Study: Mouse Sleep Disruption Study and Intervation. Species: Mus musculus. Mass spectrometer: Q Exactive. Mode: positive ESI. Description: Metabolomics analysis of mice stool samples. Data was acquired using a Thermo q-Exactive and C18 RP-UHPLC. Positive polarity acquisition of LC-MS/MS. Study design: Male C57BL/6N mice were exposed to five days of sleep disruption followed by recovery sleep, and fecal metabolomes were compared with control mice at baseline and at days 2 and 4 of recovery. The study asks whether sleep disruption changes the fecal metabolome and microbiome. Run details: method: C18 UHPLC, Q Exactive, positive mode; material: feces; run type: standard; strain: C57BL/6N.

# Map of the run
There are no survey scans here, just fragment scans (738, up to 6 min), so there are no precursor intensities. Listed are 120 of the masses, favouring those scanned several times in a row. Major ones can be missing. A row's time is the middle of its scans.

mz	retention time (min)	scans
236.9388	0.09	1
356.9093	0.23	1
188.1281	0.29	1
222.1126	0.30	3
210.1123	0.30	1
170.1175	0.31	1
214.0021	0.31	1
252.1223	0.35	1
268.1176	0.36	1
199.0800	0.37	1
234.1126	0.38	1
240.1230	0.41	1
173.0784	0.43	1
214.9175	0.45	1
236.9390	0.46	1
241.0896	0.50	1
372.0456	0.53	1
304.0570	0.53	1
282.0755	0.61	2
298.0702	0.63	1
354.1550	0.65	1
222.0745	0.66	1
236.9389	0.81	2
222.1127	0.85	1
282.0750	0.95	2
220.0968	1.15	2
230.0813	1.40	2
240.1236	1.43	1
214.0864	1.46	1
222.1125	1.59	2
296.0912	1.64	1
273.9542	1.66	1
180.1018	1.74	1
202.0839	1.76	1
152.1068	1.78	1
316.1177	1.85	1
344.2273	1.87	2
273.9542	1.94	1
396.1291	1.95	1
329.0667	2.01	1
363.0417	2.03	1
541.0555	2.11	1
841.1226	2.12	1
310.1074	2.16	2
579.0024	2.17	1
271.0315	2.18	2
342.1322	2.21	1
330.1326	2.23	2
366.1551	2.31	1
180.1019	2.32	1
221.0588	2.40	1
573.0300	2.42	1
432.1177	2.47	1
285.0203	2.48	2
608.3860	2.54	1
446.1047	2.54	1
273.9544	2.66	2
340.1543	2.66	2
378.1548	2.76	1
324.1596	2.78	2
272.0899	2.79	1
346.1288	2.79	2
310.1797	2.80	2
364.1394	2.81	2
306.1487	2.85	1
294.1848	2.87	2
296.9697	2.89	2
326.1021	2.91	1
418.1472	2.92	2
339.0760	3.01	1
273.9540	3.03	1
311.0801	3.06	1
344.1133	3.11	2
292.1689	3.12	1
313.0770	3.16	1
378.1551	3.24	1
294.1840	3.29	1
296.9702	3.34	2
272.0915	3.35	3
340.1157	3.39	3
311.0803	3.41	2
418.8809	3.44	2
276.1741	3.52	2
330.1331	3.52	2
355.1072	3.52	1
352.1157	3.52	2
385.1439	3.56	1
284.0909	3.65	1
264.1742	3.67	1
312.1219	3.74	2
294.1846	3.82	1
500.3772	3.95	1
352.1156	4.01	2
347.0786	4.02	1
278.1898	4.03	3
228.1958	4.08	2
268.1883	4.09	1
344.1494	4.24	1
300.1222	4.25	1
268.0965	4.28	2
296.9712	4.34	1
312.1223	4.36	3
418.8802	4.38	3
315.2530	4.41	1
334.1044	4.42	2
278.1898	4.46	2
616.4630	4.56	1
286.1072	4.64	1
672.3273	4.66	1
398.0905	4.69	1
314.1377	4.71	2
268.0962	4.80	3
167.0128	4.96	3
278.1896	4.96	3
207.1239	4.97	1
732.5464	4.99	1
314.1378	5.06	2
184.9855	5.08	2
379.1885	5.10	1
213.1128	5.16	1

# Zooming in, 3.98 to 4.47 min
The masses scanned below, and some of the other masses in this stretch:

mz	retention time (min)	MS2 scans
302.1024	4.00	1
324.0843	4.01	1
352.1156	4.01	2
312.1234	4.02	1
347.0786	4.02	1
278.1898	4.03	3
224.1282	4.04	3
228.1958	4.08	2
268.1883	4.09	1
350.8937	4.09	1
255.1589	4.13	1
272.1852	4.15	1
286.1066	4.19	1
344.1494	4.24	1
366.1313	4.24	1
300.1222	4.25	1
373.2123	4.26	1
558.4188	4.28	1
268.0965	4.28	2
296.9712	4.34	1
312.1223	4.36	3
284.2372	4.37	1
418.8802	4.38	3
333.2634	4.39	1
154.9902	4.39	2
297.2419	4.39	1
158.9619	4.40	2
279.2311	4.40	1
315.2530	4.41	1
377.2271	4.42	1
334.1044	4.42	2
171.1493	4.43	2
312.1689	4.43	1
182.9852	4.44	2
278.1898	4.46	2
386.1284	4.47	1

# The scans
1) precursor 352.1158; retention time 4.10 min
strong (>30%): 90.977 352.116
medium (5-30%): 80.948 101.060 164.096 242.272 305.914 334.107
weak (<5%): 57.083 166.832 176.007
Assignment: Neutral losses: H2O to 334.107. Best ion formula, uncertain: C18H19NNaO5+. Another ion of the same compound would help confirm this.

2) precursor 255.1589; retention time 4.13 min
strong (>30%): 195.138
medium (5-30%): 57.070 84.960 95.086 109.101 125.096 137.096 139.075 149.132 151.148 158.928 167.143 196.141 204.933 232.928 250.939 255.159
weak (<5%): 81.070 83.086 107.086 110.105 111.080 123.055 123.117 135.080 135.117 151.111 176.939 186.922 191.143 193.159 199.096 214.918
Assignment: Neutral losses: C2H4O2 to 195.138, C6H10O4 to 109.101. Ion C14H23O4+, likely [M+H]+ of C14H22O4; structure open. Estimated probability 0.90.

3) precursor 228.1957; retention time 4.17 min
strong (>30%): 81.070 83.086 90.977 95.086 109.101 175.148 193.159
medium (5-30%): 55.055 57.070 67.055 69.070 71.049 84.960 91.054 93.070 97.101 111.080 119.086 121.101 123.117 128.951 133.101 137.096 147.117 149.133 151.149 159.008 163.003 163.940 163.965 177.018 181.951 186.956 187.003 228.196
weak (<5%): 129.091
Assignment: Neutral losses: H2O + NH3 to 193.159. Best ion formula, uncertain: C13H26NO2+. Estimated probability 0.78.

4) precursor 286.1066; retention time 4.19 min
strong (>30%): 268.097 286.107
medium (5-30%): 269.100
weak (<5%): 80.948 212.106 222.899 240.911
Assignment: Neutral losses: H2O to 268.097. [M+H]+ of C16H15NO4, probably Coumarin 343, O=C(O)c1cc2cc3c4c(c2oc1=O)CCCN4CCC3. Estimated probability 0.81. Likely class: Coumarins and derivatives.
Ranked candidates for C16H15NO4 [M+H]+:
- 81% Coumarin 343, O=C(O)c1cc2cc3c4c(c2oc1=O)CCCN4CCC3
- 19% something else

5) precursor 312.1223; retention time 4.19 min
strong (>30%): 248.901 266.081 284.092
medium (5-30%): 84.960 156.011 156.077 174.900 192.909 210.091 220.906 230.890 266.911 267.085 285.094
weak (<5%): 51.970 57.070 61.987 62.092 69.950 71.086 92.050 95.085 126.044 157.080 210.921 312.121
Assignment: Neutral losses: C2H4 to 284.092, C2H6O to 266.081. Best ion formula, uncertain: C16H19NNaO4+. Another ion of the same compound would help confirm this.

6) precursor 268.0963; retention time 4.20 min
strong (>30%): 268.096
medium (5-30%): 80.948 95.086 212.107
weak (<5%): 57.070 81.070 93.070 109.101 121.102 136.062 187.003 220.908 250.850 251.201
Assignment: Best ion formula, uncertain: C16H14NO3+. A better scan would help confirm this.

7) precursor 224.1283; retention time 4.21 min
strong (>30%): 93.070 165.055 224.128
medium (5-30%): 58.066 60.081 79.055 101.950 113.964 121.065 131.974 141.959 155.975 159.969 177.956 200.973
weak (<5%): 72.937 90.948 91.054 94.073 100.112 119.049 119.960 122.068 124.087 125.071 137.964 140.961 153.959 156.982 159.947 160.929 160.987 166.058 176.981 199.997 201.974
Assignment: Neutral losses: C3H9N to 165.055. Best ion formula, uncertain: C12H18NO3+.

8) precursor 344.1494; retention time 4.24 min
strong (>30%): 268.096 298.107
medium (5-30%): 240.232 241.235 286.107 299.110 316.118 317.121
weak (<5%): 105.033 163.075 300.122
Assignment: Neutral losses: C2H4 to 316.118, C2H6O to 298.107. Ion C19H22NO5+, likely [M+H]+ of C19H21NO5; structure open. Estimated probability 0.87.

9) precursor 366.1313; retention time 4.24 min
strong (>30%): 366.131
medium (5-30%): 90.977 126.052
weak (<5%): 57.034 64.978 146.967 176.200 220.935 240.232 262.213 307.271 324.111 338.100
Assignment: Elutes with scan 8, and together they fit one molecule, C19H21NO5, as [M+H]+ there and [M+Na]+ here. That would make the ion C19H21NNaO5+.

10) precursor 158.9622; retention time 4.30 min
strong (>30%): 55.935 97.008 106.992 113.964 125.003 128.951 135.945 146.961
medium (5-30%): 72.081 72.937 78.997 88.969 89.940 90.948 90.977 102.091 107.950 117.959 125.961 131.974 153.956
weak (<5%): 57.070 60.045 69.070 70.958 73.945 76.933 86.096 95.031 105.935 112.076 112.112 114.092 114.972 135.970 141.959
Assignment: Reads as salt cluster ion. Estimated probability 0.80.

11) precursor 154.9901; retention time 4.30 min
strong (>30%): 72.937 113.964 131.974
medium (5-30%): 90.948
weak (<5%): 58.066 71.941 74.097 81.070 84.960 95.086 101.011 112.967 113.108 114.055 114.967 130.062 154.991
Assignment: Reads as inorganic or metal-containing ion. Estimated probability 0.80.

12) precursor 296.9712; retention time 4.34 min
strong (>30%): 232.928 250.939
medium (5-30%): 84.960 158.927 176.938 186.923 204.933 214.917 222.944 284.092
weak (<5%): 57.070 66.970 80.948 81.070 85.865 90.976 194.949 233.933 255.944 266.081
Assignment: Reads as inorganic or metal-containing ion. Estimated probability 0.80.

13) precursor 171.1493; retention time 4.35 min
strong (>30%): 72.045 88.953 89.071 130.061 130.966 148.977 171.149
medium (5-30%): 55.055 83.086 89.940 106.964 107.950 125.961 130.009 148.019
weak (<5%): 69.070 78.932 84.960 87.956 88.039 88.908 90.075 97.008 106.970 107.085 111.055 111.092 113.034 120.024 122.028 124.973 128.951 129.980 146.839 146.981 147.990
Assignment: Ion C9H19N2O+, likely [M+H]+ of C9H18N2O; structure open.

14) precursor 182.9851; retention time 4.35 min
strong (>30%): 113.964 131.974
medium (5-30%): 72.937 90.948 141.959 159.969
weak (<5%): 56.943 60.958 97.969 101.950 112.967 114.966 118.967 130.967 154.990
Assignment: Reads as inorganic or metal-containing ion. Estimated probability 0.80.

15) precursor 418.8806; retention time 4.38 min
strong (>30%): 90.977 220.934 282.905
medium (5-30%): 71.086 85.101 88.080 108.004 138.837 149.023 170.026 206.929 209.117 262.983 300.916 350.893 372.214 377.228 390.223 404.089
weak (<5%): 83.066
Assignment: Reads as inorganic or metal-containing ion. Estimated probability 0.80.

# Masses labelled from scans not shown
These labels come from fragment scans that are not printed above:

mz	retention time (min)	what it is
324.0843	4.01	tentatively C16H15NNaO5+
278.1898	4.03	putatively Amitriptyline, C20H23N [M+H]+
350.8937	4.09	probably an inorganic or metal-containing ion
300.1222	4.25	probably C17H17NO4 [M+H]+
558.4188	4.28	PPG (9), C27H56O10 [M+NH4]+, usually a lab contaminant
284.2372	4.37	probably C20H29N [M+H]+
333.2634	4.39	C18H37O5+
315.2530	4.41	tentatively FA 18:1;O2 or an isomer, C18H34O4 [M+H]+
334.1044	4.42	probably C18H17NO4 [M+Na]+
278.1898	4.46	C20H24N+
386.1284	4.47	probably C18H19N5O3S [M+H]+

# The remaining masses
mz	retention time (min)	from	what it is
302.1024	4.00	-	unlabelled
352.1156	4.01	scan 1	tentatively C18H19NNaO5+
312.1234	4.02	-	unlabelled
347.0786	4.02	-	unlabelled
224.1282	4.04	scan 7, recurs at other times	tentatively C12H18NO3+ (perhaps background, or a peak's tail)
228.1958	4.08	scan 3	tentatively C13H26NO2+
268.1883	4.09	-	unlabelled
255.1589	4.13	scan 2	probably C14H22O4 [M+H]+
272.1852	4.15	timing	probably [M+NH4]+ of the molecule that gives 255.1589 (C14H22O4)
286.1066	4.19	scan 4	likely Coumarin 343, C16H15NO4 [M+H]+, usually a lab contaminant
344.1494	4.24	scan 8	probably C19H21NO5 [M+H]+
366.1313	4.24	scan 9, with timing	probably [M+Na]+ of the molecule that gives 344.1494 (C19H21NO5)
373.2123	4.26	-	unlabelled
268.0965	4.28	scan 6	tentatively C16H14NO3+
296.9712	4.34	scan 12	probably an inorganic or metal-containing ion
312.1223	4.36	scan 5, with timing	tentatively C16H19NNaO4+, though it may just be [M+H]+ of the molecule that gives 334.1044 (C18H17NO4)
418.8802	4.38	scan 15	probably an inorganic or metal-containing ion
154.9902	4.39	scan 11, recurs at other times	probably an inorganic or metal-containing ion (perhaps background, or a peak's tail)
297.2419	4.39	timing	probably [M+H-H2O]+ of the molecule that gives 315.2530 (tentatively FA 18:1;O2 or an isomer)
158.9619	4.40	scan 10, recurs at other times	probably a salt cluster ion (perhaps background, or a peak's tail)
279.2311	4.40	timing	probably [M+H-2H2O]+ of the molecule that gives 315.2530 (tentatively FA 18:1;O2 or an isomer)
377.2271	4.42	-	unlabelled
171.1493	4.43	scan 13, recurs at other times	probably C9H18N2O [M+H]+ (perhaps background, or a peak's tail)
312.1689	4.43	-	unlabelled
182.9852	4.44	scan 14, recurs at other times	probably an inorganic or metal-containing ion (perhaps background, or a peak's tail)

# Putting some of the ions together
- At 4.13 min, 2 masses probably come from one molecule, C14H22O4: 255.1589 [M+H]+ and 272.1852 [M+NH4]+.
- At 4.24 min, 2 masses probably come from one molecule, C19H21NO5: 344.1494 [M+H]+ and 366.1313 [M+Na]+.
- At 4.41 min, 3 masses probably come from one molecule, tentatively FA 18:1;O2 or an isomer (C18H34O4): 315.2530 [M+H]+, 297.2419 [M+H-H2O]+ and 279.2311 [M+H-2H2O]+.